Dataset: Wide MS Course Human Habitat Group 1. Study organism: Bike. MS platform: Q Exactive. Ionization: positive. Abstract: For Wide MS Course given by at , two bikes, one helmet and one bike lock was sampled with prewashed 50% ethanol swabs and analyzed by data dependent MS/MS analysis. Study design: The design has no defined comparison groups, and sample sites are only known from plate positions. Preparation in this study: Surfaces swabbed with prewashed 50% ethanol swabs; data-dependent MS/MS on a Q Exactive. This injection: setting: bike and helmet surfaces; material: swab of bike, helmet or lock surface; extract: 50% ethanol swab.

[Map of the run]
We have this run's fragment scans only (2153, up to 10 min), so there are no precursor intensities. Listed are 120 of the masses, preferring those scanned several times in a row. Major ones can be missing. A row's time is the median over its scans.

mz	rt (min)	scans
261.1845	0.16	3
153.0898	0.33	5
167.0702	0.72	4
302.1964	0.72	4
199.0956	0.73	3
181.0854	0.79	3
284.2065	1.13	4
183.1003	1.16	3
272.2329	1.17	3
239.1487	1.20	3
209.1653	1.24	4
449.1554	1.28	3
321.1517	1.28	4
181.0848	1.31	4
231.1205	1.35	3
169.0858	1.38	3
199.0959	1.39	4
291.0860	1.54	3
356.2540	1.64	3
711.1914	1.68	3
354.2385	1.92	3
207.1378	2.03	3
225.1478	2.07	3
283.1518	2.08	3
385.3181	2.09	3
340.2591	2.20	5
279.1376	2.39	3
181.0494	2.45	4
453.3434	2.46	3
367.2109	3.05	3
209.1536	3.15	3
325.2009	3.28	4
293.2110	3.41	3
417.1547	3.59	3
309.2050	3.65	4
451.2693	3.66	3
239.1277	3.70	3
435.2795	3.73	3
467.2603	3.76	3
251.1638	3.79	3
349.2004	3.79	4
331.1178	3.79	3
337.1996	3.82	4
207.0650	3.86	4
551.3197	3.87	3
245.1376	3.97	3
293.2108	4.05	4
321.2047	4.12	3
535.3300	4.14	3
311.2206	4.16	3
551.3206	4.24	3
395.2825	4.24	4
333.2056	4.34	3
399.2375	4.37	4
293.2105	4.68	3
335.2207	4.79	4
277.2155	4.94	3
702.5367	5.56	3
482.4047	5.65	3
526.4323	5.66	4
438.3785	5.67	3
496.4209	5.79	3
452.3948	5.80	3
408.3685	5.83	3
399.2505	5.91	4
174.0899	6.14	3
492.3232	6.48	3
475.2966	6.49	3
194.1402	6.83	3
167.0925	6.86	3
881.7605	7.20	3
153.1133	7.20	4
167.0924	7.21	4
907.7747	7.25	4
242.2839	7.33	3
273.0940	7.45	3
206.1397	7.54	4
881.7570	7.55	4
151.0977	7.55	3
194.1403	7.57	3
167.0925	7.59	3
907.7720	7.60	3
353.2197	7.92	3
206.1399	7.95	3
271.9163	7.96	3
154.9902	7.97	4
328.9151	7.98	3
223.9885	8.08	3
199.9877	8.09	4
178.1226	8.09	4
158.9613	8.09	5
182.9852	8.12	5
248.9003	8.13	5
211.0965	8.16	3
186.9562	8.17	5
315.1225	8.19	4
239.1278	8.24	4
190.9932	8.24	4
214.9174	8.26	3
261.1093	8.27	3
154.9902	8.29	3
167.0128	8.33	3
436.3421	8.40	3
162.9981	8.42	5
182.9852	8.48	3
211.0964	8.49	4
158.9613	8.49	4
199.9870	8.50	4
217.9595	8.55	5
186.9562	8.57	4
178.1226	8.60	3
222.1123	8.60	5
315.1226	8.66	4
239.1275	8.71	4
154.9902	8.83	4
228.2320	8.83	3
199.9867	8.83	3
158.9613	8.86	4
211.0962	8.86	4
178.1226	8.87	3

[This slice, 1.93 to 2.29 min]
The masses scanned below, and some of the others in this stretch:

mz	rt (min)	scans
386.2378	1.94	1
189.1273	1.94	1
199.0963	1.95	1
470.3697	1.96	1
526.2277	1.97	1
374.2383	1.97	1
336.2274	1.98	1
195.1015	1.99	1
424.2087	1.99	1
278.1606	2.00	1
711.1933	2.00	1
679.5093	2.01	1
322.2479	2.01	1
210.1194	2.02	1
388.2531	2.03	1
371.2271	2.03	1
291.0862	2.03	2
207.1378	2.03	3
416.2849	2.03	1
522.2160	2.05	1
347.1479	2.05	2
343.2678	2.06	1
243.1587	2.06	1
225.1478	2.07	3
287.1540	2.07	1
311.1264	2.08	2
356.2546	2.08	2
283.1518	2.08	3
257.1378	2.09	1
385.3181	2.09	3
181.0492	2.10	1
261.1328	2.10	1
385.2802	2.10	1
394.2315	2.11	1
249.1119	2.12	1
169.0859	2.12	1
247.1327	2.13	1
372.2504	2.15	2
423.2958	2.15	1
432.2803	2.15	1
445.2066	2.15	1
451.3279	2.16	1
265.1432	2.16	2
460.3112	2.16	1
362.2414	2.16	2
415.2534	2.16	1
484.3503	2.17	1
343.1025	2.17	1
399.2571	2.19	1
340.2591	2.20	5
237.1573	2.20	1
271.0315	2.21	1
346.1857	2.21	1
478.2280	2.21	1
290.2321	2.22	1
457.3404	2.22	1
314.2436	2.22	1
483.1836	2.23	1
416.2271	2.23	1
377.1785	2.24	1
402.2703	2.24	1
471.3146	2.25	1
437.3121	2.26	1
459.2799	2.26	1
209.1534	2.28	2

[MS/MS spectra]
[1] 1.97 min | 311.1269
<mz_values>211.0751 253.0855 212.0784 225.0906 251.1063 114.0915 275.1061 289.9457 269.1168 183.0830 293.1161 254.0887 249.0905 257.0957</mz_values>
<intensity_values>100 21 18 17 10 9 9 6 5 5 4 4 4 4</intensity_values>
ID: Tentative composition C19H19O4+. The call may need more than this one scan.
Peak formulas, by exact mass:
  m/z 211.0751 C14H11O2+ (C5H8O2 lost)
  m/z 225.0906 C15H13O2+ (C4H6O2 lost)
  m/z 249.0905 C17H13O2+ (C2H6O2 lost)
  m/z 251.1063 C17H15O2+ (C2H4O2 lost)
  m/z 253.0855 C16H13O3+ (C3H6O lost)
  m/z 257.0957 C19H13O+ (3 H2O lost)
  m/z 269.1168 C17H17O3+ (C2H2O lost)
  m/z 275.1061 C19H15O2+ (2 H2O lost)

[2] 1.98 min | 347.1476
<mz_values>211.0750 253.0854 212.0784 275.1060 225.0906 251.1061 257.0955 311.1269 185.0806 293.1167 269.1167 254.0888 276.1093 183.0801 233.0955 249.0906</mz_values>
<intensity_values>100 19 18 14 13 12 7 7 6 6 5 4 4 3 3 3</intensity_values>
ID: Tentatively Oc1ccc2cc1-c1cc(ccc1O)CC(O)C(O)CC(O)C(O)C2 or a related isomer (C19H22O6, [M+H]+).
Peak formulas, by exact mass:
  m/z 185.0806 C9H13O4+ (C10H10O2 lost)
  m/z 211.0750 C14H11O2+ (C5H12O4 lost)
  m/z 225.0906 C15H13O2+ (C4H10O4 lost)
  m/z 251.1061 C17H15O2+
  m/z 253.0854 C16H13O3+
  m/z 257.0955 C19H13O+
  m/z 269.1167 C17H17O3+ (C2H6O3 lost)
  m/z 275.1060 C19H15O2+
  m/z 293.1167 C19H17O3+ (3 H2O lost)
  m/z 311.1269 C19H19O4+ (2 H2O lost)
Chance of each structure for C19H22O6 [M+H]+:
  Oc1ccc2cc1-c1cc(ccc1O)CC(O)C(O)CC(O)C(O)C2 0.35
  Oc1ccc2cc1-c1cc(ccc1O)CC(O)C(O)C(O)CC(O)C2 0.11
  not listed 0.54

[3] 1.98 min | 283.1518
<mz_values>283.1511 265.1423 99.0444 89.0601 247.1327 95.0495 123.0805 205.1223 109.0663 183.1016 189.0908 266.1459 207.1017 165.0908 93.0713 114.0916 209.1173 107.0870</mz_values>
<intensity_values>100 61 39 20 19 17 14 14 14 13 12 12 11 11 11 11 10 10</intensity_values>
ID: C13H24NaO5+; most likely C13H24O5 as [M+Na]+. No structure assigned. This scan alone may not settle the call.
Peak formulas, by exact mass:
  m/z 89.0601 C4H9O2+ (C9H15NaO3 lost)
  m/z 95.0495 C6H7O+
  m/z 99.0444 C5H7O2+ (C8H17NaO3 lost)
  m/z 165.0908 C10H13O2+
  m/z 183.1016 C10H15O3+
  m/z 205.1223 C13H17O2+
  m/z 209.1173 C12H17O3+
  m/z 265.1423 C13H22NaO4+ (H2O lost)
  m/z 283.1511 precursor

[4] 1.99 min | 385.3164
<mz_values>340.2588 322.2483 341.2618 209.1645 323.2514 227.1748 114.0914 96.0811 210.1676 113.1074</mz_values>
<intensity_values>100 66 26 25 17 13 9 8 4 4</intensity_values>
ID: Losses from the precursor: C2H7N to 340.2588. Ranked ion formulas (unconfirmed): C20H41N4O3+ 0.51. Top candidate: [M+H]+ of C20H40N4O3. Under C20H41N4O3+: peaks explained: 340.2588 C18H34N3O3+, 322.2483 C18H32N3O2+, 227.1748 C12H23N2O2+, 209.1645 C12H21N2O+, 114.0914 C6H12NO+, 96.0811 C6H10N+. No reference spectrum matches.

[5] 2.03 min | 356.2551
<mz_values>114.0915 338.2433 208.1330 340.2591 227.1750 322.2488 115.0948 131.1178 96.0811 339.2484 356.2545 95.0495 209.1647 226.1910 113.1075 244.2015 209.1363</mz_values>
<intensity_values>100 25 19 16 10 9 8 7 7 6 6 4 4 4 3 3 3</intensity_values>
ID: C18H34N3O4+; most likely C18H33N3O4 as [M+H]+. No structure assigned.
Peak formulas, by exact mass:
  m/z 96.0811 C6H10N+
  m/z 114.0915 C6H12NO+
  m/z 131.1178 C6H15N2O+
  m/z 208.1330 C12H18NO2+ (C6H16N2O2 lost)
  m/z 227.1750 C12H23N2O2+ (C6H11NO2 lost)
  m/z 338.2433 C18H32N3O3+ (H2O lost)
  m/z 356.2545 precursor
Chance of each structure for C18H33N3O4 [M+H]+:
  CC(=O)CCCC(=O)NCCCCCC(=O)NCCCCCC(N)=O (in silico) 0.13
  not listed 0.87

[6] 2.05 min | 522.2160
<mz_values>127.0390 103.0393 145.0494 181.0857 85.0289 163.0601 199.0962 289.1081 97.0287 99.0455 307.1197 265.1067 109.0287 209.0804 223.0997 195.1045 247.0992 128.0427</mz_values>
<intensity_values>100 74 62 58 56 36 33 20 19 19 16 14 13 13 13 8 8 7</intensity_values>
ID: C22H36NO13+; most likely C22H32O13 as [M+NH4]+. No structure assigned.
Peak formulas, by exact mass:
  m/z 85.0289 C4H5O2+
  m/z 97.0287 C5H5O2+
  m/z 103.0393 C4H7O3+
  m/z 109.0287 C6H5O2+
  m/z 127.0390 C6H7O3+
  m/z 145.0494 C6H9O4+
  m/z 163.0601 C6H11O5+
  m/z 181.0857 C10H13O3+
  m/z 199.0962 C10H15O4+
  m/z 209.0804 C11H13O4+
  m/z 223.0997 C15H13NO+•
  m/z 265.1067 C14H17O5+

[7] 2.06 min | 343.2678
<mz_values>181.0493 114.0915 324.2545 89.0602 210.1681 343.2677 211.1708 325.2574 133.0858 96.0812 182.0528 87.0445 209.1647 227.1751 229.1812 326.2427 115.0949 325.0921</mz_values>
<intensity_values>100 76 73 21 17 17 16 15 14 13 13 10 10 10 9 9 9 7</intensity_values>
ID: Fragments with one fitting formula: 133.0858 C6H13O3+, 114.0915 C6H12NO+, 96.0812 C6H10N+, 89.0602 C4H9O2+, 87.0445 C4H7O2+. Possible markers: 89.0602 (polyethylene glycol unit). No formula scored well. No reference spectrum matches.

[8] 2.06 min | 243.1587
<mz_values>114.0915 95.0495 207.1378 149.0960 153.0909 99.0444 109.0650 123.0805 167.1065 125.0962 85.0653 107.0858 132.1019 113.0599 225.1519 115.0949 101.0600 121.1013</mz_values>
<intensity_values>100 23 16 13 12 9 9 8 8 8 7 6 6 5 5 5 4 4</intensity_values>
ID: C13H23O4+; most likely C13H22O4 as [M+H]+. No structure assigned. Some main peaks are unassigned, so the spectrum may be mixed.

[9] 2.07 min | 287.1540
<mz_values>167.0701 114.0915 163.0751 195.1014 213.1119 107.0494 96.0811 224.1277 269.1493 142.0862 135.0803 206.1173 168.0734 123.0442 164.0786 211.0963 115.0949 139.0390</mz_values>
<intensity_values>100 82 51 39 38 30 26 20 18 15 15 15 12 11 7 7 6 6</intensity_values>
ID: Fragments with one fitting formula: 142.0862 C7H12NO2+, 123.0442 C7H7O2+, 114.0915 C6H12NO+, 107.0494 C7H7O+, 96.0811 C6H10N+. No formula scored well. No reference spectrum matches.

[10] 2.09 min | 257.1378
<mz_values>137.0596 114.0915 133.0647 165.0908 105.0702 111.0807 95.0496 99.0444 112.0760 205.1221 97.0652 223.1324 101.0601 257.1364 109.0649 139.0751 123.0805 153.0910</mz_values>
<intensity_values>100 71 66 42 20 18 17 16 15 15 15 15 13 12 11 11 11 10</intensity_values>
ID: C13H21O5+; most likely C13H20O5 as [M+H]+. No structure assigned.
Peak formulas, by exact mass:
  m/z 95.0496 C6H7O+ (C7H14O4 lost)
  m/z 97.0652 C6H9O+ (C7H12O4 lost)
  m/z 99.0444 C5H7O2+ (C8H14O3 lost)
  m/z 101.0601 C5H9O2+ (C8H12O3 lost)
  m/z 105.0702 C8H9+ (C5H12O5 lost)
  m/z 109.0649 C7H9O+ (C6H12O4 lost)
  m/z 111.0807 C7H11O+ (C6H10O4 lost)
  m/z 133.0647 C9H9O+
  m/z 137.0596 C8H9O2+ (C5H12O3 lost)
  m/z 139.0751 C8H11O2+ (C5H10O3 lost)
  m/z 153.0910 C9H13O2+ (C4H8O3 lost)
  m/z 165.0908 C10H13O2+ (C3H8O3 lost)
  m/z 257.1364 precursor
Chance of each structure for C13H20O5 [M+H]+:
  2-[4-(3-Hydroxypropyl)-2-methoxyphenoxy]-1,3-propanediol, COc1cc(CCCO)ccc1OC(CO)CO 0.17
  not listed 0.83

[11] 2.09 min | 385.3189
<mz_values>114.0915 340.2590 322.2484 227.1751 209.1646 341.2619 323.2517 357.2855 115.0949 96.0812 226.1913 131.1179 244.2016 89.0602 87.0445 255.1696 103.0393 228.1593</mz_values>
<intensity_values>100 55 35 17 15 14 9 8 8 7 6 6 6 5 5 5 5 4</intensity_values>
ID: Fragments with one fitting formula: 131.1179 C6H15N2O+, 114.0915 C6H12NO+, 96.0812 C6H10N+, 89.0602 C4H9O2+, 87.0445 C4H7O2+. No formula scored well. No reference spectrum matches.

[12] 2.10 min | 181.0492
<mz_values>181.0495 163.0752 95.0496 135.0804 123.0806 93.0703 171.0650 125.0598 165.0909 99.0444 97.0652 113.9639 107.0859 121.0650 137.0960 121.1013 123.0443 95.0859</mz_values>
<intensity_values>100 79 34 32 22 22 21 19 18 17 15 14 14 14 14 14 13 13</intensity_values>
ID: Composition C9H9O4+; not identified further.

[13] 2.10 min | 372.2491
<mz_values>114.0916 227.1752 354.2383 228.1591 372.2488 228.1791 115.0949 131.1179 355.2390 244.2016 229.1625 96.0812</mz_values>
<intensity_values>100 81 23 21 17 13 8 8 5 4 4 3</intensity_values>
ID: Tentative composition C18H34N3O5+.
Peak formulas, by exact mass:
  m/z 114.0916 C6H12NO+
  m/z 131.1179 C6H15N2O+
  m/z 227.1752 C12H23N2O2+ (C6H11NO3 lost)
  m/z 228.1591 C12H22NO3+ (C6H12N2O2 lost)
  m/z 244.2016 C12H26N3O2+ (C6H8O3 lost)
  m/z 354.2383 C18H32N3O4+ (H2O lost)
  m/z 372.2488 precursor

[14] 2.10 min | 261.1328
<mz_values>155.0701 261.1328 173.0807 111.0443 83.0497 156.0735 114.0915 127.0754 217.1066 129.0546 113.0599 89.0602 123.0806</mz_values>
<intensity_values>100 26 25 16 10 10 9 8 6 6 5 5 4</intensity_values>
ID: Likely magnesium adduct ion: MgC12H19N3O2+.

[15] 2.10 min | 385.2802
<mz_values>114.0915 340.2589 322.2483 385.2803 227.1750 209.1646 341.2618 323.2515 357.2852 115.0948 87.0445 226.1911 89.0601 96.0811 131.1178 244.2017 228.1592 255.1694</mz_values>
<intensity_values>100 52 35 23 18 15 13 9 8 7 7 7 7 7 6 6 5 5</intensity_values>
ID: C19H37N4O4+; most likely C19H36N4O4 as [M+H]+. No structure assigned. Class: Carboxylic acids and derivatives.
Peak formulas, by exact mass:
  m/z 87.0445 C4H7O2+
  m/z 96.0811 C6H10N+
  m/z 114.0915 C6H12NO+
  m/z 131.1178 C6H15N2O+
  m/z 209.1646 C12H21N2O+ (C7H16N2O3 lost)
  m/z 226.1911 C12H24N3O+ (C7H13NO3 lost)
  m/z 227.1750 C12H23N2O2+ (C7H14N2O2 lost)
  m/z 228.1592 C12H22NO3+ (C7H15N3O lost)
  m/z 244.2017 C12H26N3O2+ (C7H11NO2 lost)
  m/z 255.1694 C13H23N2O3+ (C6H14N2O lost)
  m/z 322.2483 C18H32N3O2+ (CH5NO2 lost)
  m/z 340.2589 C18H34N3O3+ (CH3NO lost)
  m/z 357.2852 C18H37N4O3+ (CO lost)
  m/z 385.2803 precursor
Chance of each structure for C19H36N4O4 [M+H]+:
  NC(=O)CCCCCNC(=O)CCCCCNC(=O)CCCCCNC=O (in silico) 0.13
  not listed 0.87

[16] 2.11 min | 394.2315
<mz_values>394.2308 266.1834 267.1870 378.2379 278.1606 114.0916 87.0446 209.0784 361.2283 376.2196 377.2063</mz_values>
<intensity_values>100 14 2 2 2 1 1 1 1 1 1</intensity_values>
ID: Composition C18H33N3NaO5+; not identified further.
Peak formulas, by exact mass:
  m/z 87.0446 C4H7O2+
  m/z 114.0916 C6H12NO+
  m/z 209.0784 C9H14NaO4+ (C9H19N3O lost)
  m/z 266.1834 C12H25N3NaO2+ (C6H8O3 lost)
  m/z 376.2196 C18H31N3NaO4+ (H2O lost)
  m/z 377.2063 C18H30N2NaO5+ (NH3 lost)
  m/z 394.2308 precursor

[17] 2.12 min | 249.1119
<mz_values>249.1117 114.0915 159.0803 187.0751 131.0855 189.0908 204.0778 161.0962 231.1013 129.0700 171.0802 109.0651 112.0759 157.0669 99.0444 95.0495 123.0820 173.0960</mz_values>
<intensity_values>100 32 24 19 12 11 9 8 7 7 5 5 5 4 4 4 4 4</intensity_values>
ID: Composition C14H17O4+; not identified further.
Peak formulas, by exact mass:
  m/z 95.0495 C6H7O+ (C8H10O3 lost)
  m/z 99.0444 C5H7O2+ (C9H10O2 lost)
  m/z 109.0651 C7H9O+ (C7H8O3 lost)
  m/z 129.0700 C10H9+ (C4H8O4 lost)
  m/z 131.0855 C10H11+ (C4H6O4 lost)
  m/z 159.0803 C11H11O+ (C3H6O3 lost)
  m/z 161.0962 C11H13O+ (C3H4O3 lost)
  m/z 171.0802 C12H11O+ (C2H6O3 lost)
  m/z 173.0960 C12H13O+ (C2H4O3 lost)
  m/z 187.0751 C12H11O2+ (C2H6O2 lost)
  m/z 189.0908 C12H13O2+ (C2H4O2 lost)
  m/z 204.0778 C12H12O3+•
  m/z 231.1013 C14H15O3+ (H2O lost)
  m/z 249.1117 precursor

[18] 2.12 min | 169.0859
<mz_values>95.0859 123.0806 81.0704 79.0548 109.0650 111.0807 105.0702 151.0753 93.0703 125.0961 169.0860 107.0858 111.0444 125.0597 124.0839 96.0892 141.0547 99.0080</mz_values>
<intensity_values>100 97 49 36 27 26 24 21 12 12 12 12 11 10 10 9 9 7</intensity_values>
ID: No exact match. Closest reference: Terrein, CCCC1CC(=O)C(=O)C1=O ([M+H]+ 155.0703), shifted by +14.0157 (+CH2). Ion C9H13O3+, neutral C9H12O3. The link is tentative.
Peak formulas, by exact mass:
  m/z 79.0548 C6H7+ (C3H6O3 lost)
  m/z 81.0704 C6H9+ (C3H4O3 lost)
  m/z 93.0703 C7H9+ (C2H4O3 lost)
  m/z 95.0859 C7H11+ (C2H2O3 lost)
  m/z 99.0080 C4H3O3+ (C5H10 lost)
  m/z 105.0702 C8H9+ (CH2O2 + H2O lost)
  m/z 107.0858 C8H11+ (CH2O3 lost)
  m/z 109.0650 C7H9O+ (C2H4O2 lost)
  m/z 111.0444 C6H7O2+ (C3H6O lost)
  m/z 111.0807 C7H11O+ (C2H2O2 lost)
  m/z 125.0597 C7H9O2+ (C2H4O lost)
  m/z 151.0753 C9H11O2+ (H2O lost)
  m/z 169.0860 precursor

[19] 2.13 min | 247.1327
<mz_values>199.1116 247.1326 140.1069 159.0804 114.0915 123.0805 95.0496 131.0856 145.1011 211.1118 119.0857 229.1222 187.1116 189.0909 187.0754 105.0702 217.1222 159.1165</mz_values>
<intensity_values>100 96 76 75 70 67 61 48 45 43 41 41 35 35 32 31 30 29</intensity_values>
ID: Composition C15H19O3+; not identified further. Possibly formed in the source.
Peak formulas, by exact mass:
  m/z 95.0496 C6H7O+ (C9H12O2 lost)
  m/z 105.0702 C8H9+ (C7H10O3 lost)
  m/z 119.0857 C9H11+ (C6H8O3 lost)
  m/z 131.0856 C10H11+ (C5H8O3 lost)
  m/z 145.1011 C11H13+ (C4H6O3 lost)
  m/z 159.0804 C11H11O+ (C4H8O2 lost)
  m/z 159.1165 C12H15+ (C3H4O3 lost)
  m/z 187.0754 C12H11O2+ (C3H8O lost)
  m/z 187.1116 C13H15O+ (C2H4O2 lost)
  m/z 189.0909 C12H13O2+ (C3H6O lost)
  m/z 199.1116 C14H15O+ (CH4O2 lost)
  m/z 211.1118 C15H15O+ (2 H2O lost)
  m/z 217.1222 C14H17O2+ (CH2O lost)
  m/z 229.1222 C15H17O2+ (H2O lost)
  m/z 247.1326 precursor

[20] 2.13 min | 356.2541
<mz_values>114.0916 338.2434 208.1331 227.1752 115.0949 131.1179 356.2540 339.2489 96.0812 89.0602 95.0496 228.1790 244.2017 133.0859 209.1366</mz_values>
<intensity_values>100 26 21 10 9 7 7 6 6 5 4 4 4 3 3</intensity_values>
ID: C18H34N3O4+; most likely C18H33N3O4 as [M+H]+. No structure assigned.
Peak formulas, by exact mass:
  m/z 95.0496 C6H7O+
  m/z 96.0812 C6H10N+
  m/z 114.0916 C6H12NO+
  m/z 131.1179 C6H15N2O+
  m/z 208.1331 C12H18NO2+ (C6H16N2O2 lost)
  m/z 227.1752 C12H23N2O2+ (C6H11NO2 lost)
  m/z 338.2434 C18H32N3O3+ (H2O lost)
  m/z 356.2540 precursor
Chance of each structure for C18H33N3O4 [M+H]+:
  CC(=O)CCCC(=O)NCCCCCC(=O)NCCCCCC(N)=O (in silico) 0.23
  not listed 0.77

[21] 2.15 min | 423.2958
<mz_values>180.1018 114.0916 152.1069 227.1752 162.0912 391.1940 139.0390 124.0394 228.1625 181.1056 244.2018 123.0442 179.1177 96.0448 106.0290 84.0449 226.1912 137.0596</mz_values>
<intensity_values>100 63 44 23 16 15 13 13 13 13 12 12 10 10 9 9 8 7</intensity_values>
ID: Ranked ion formulas (unconfirmed): C22H39N4O4+ 0.86. Top candidate: [M+H]+ of C22H38N4O4. Under C22H39N4O4+: peaks explained: 244.2018 C12H26N3O2+, 227.1752 C12H23N2O2+, 226.1912 C12H24N3O+, 180.1018 C10H14NO2+, 179.1177 C10H15N2O+, 162.0912 C10H12NO+, 152.1069 C9H14NO+, 139.0390 C7H7O3+, 137.0596 C8H9O2+, 124.0394 C6H6NO2+, 123.0442 C7H7O2+, 114.0916 C6H12NO+, 106.0290 C6H4NO+, 96.0448 C5H6NO+, 84.0449 C4H6NO+. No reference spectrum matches.

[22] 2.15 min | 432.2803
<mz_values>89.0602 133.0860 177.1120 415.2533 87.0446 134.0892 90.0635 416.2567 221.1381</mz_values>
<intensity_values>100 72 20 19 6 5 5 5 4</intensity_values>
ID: [M+NH4]+ of C18H38O10, probably Nonaethylene glycol, OCCOCCOCCOCCOCCOCCOCCOCCOCCO.
Peak formulas, by exact mass:
  m/z 87.0446 C4H7O2+
  m/z 89.0602 C4H9O2+
  m/z 133.0860 C6H13O3+
  m/z 177.1120 C8H17O4+
  m/z 415.2533 C18H39O10+ (NH3 lost)
Chance of each structure for C18H38O10 [M+NH4]+:
  Nonaethylene glycol, OCCOCCOCCOCCOCCOCCOCCOCCOCCO 0.88
  not listed 0.12

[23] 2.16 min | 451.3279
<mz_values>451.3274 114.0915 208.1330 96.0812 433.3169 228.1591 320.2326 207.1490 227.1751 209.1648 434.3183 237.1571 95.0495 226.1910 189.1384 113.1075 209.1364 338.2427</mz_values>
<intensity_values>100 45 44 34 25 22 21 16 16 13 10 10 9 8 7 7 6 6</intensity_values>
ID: C24H43N4O4+; most likely C24H42N4O4 as [M+H]+. No structure assigned.
Peak formulas, by exact mass:
  m/z 95.0495 C6H7O+
  m/z 96.0812 C6H10N+
  m/z 113.1075 C6H13N2+
  m/z 114.0915 C6H12NO+
  m/z 189.1384 C12H17N2+
  m/z 207.1490 C12H19N2O+
  m/z 208.1330 C12H18NO2+
  m/z 209.1648 C12H21N2O+
  m/z 226.1910 C12H24N3O+
  m/z 227.1751 C12H23N2O2+
  m/z 228.1591 C12H22NO3+
  m/z 320.2326 C18H30N3O2+ (C6H13NO2 lost)
  m/z 338.2427 C18H32N3O3+ (C6H11NO lost)
  m/z 433.3169 C24H41N4O3+ (H2O lost)
  m/z 451.3274 precursor
Chance of each structure for C24H42N4O4 [M+H]+:
  O=C1CCCCCNC(=O)CCCCCNC(=O)CCCCCNC(=O)CCC=CCN1 (in silico) 0.10
  not listed 0.90

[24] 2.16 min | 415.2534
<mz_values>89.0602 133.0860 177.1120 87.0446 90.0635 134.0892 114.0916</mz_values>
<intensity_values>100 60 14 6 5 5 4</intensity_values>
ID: Comes out with scan 22, and the two masses fit one molecule, C18H38O10, as [M+NH4]+ there and [M+H]+ here. Formula C18H38O10, ion [M+H]+. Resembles Nonaethylene glycol (OCCOCCOCCOCCOCCOCCOCCOCCOCCO) but not peak for peak; possibly an isomer.
Peak formulas, by exact mass:
  m/z 87.0446 C4H7O2+
  m/z 89.0602 C4H9O2+
  m/z 133.0860 C6H13O3+
  m/z 177.1120 C8H17O4+

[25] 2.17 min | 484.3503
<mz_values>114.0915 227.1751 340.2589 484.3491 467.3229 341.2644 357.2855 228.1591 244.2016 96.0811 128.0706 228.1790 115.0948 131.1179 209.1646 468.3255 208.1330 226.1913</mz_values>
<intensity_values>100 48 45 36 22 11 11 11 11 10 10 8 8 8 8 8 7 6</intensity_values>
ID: C24H46N5O5+; most likely C24H45N5O5 as [M+H]+. No structure assigned.
Peak formulas, by exact mass:
  m/z 96.0811 C6H10N+
  m/z 114.0915 C6H12NO+
  m/z 128.0706 C6H10NO2+
  m/z 131.1179 C6H15N2O+
  m/z 208.1330 C12H18NO2+
  m/z 209.1646 C12H21N2O+
  m/z 226.1913 C12H24N3O+
  m/z 227.1751 C12H23N2O2+
  m/z 228.1591 C12H22NO3+
  m/z 244.2016 C12H26N3O2+
  m/z 340.2589 C18H34N3O3+ (C6H12N2O2 lost)
  m/z 357.2855 C18H37N4O3+ (C6H9NO2 lost)
  m/z 467.3229 C24H43N4O5+ (NH3 lost)
  m/z 484.3491 precursor
Chance of each structure for C24H45N5O5 [M+H]+:
  NC(=O)CCCCCNC(=O)CCCCCNC(=O)CCCCCNC(=O)CCCCC(N)=O (in silico) 0.19
  not listed 0.81

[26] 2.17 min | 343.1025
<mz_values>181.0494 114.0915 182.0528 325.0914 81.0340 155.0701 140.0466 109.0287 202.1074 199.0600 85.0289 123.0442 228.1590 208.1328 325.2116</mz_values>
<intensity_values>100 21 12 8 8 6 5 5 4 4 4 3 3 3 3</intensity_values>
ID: Tentatively COc1cc(C(=O)OCC2OC(O)C(O)C(O)C2O)cc(OC)c1O or a related isomer (C15H20O10, [M+H-H2O]+).
Peak formulas, by exact mass:
  m/z 81.0340 C5H5O+
  m/z 109.0287 C6H5O2+
  m/z 155.0701 C8H11O3+ (C7H8O6 lost)
  m/z 181.0494 C9H9O4+ (C6H10O5 lost)
  m/z 325.0914 C15H17O8+ (H2O lost)

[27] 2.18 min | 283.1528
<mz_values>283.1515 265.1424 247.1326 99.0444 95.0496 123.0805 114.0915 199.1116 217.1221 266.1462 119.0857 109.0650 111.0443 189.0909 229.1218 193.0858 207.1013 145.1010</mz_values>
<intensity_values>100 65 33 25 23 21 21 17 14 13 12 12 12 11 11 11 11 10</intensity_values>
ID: Losses from the precursor: H2O to 265.1424, 2 H2O to 247.1326, 3 H2O to 229.1218. Fragments with one fitting formula: 145.1010 C11H13+, 119.0857 C9H11+, 114.0915 C6H12NO+, 111.0443 C6H7O2+, 109.0650 C7H9O+, 99.0444 C5H7O2+, 95.0496 C6H7O+. No formula scored well. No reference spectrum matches.

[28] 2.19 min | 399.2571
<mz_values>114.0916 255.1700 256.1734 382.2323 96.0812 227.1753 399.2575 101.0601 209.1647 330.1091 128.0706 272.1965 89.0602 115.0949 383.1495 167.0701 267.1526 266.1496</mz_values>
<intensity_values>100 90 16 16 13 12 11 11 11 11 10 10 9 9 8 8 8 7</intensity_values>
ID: Losses from the precursor: NH3 to 382.2323. Fragments with one fitting formula: 128.0706 C6H10NO2+, 114.0916 C6H12NO+, 101.0601 C5H9O2+, 96.0812 C6H10N+, 89.0602 C4H9O2+. No formula scored well. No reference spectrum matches.

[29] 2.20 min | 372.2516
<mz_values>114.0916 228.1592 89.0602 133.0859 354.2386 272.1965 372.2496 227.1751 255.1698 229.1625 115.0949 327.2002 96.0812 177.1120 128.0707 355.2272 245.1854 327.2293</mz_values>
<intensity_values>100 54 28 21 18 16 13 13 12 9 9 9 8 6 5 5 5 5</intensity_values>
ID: Fragments with one fitting formula: 133.0859 C6H13O3+, 128.0707 C6H10NO2+, 114.0916 C6H12NO+, 96.0812 C6H10N+, 89.0602 C4H9O2+. Possible markers: 133.0859 (polyethylene glycol unit), 89.0602 (polyethylene glycol unit). No formula scored well. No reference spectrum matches.

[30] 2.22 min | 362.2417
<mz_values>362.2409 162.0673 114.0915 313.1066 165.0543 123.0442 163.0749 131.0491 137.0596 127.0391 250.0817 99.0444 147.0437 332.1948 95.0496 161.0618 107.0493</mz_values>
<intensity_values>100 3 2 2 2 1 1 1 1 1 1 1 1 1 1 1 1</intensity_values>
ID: Fragments with one fitting formula: 127.0391 C6H7O3+, 123.0442 C7H7O2+, 114.0915 C6H12NO+, 107.0493 C7H7O+, 99.0444 C5H7O2+, 95.0496 C6H7O+. No formula scored well. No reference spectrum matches.

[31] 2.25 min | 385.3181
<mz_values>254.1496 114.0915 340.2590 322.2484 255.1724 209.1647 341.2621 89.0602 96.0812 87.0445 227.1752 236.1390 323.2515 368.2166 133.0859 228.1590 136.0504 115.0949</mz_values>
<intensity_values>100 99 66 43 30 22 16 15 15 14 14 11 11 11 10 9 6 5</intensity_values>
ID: Fragments with one fitting formula: 133.0859 C6H13O3+, 114.0915 C6H12NO+, 96.0812 C6H10N+, 89.0602 C4H9O2+, 87.0445 C4H7O2+. Possible markers: 89.0602 (polyethylene glycol unit). No formula scored well. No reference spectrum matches.

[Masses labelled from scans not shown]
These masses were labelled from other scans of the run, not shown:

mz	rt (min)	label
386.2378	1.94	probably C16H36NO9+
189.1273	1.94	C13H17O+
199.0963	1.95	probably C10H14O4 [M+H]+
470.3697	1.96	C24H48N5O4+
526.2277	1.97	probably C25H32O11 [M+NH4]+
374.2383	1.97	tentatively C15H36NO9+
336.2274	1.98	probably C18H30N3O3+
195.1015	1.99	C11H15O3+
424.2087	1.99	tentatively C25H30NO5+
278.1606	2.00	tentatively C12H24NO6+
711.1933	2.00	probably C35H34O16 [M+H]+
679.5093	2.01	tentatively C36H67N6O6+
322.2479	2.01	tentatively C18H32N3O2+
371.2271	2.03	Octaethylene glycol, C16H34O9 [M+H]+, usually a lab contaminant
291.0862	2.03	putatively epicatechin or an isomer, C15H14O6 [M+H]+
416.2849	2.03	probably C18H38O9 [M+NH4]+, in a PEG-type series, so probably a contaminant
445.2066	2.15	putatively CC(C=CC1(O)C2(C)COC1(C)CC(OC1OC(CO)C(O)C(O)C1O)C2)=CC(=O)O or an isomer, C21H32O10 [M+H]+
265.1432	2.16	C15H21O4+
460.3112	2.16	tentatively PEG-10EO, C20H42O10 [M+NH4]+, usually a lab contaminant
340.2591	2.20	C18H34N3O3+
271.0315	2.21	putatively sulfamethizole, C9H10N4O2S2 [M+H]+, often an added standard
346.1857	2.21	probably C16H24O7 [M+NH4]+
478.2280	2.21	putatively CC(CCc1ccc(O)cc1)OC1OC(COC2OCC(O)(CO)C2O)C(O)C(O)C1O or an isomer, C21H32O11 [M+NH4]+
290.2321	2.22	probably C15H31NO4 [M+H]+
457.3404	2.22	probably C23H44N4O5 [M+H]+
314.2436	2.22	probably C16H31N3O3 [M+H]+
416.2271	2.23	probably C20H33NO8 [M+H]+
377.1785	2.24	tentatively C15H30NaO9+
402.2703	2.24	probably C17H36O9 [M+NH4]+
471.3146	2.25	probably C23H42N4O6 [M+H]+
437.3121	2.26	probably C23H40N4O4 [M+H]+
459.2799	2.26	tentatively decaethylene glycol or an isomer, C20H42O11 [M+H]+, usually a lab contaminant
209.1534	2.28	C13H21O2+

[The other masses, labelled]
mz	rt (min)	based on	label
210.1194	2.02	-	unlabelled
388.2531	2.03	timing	probably [M+NH4]+ of the molecule that gives 371.2271 (Octaethylene glycol), usually a lab contaminant
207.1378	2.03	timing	probably [M+H-2H2O]+ of the molecule that gives 243.1587 (C13H22O4)
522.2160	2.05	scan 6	probably C22H32O13 [M+NH4]+
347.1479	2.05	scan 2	tentatively Oc1ccc2cc1-c1cc(ccc1O)CC(O)C(O)CC(O)C(O)C2 or an isomer, C19H22O6 [M+H]+
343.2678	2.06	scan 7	unlabelled
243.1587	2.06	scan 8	probably C13H22O4 [M+H]+ (the spectrum may be mixed)
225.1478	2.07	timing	probably [M+H-H2O]+ of the molecule that gives 243.1587 (C13H22O4)
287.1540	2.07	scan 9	unlabelled
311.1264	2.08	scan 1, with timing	probably [M+H-2H2O]+ of the molecule that gives 347.1479 (tentatively Oc1ccc2cc1-c1cc(ccc1O)CC(O)C(O)CC(O)C(O)C2 or an isomer)
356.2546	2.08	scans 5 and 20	probably C18H33N3O4 [M+H]+
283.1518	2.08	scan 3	probably C13H24O5 [M+Na]+
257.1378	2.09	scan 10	probably C13H20O5 [M+H]+
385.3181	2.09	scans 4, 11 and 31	unlabelled
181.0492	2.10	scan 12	probably C9H9O4+
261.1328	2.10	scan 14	probably a magnesium adduct ion
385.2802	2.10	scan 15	probably C19H36N4O4 [M+H]+
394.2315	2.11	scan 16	C18H33N3NaO5+
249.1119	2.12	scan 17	C14H17O4+
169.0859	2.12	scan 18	probably C9H12O3 [M+H]+
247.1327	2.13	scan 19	C15H19O3+
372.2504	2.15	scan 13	tentatively C18H34N3O5+
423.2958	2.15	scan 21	unlabelled
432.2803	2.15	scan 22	likely Nonaethylene glycol, C18H38O10 [M+NH4]+, usually a lab contaminant
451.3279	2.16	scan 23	probably C24H42N4O4 [M+H]+
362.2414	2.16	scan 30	unlabelled
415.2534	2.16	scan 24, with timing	probably [M+H]+ of the molecule that gives 432.2803 (likely Nonaethylene glycol), usually a lab contaminant
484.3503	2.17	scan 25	probably C24H45N5O5 [M+H]+
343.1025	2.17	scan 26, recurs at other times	tentatively COc1cc(C(=O)OCC2OC(O)C(O)C(O)C2O)cc(OC)c1O or an isomer, C15H20O10 [M+H-H2O]+ (perhaps background, or a peak's tail)
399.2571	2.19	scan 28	unlabelled
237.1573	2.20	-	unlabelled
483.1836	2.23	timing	probably [M+Na]+ of the molecule that gives 478.2280 (C21H32O11)

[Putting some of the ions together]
- At 2.03 min, 2 masses probably come from one molecule, Octaethylene glycol (C16H34O9), usually a lab contaminant: 371.2271 [M+H]+ and 388.2531 [M+NH4]+.
- At 2.05 min, 2 masses probably come from one molecule, tentatively Oc1ccc2cc1-c1cc(ccc1O)CC(O)C(O)CC(O)C(O)C2 or an isomer (C19H22O6): 347.1479 [M+H]+ and 311.1264 [M+H-2H2O]+.
- At 2.06 min, 3 masses probably come from one molecule, C13H22O4: 243.1587 [M+H]+, 225.1478 [M+H-H2O]+ and 207.1378 [M+H-2H2O]+.
- At 2.15 min, 2 masses probably come from one molecule, likely Nonaethylene glycol (C18H38O10), usually a lab contaminant: 432.2803 [M+NH4]+ and 415.2534 [M+H]+.
- At 2.21 min, 2 masses probably come from one molecule, putatively CC(CCc1ccc(O)cc1)OC1OC(COC2OCC(O)(CO)C2O)C(O)C(O)C1O or an isomer (C21H32O11): 478.2280 [M+NH4]+ and 483.1836 [M+Na]+.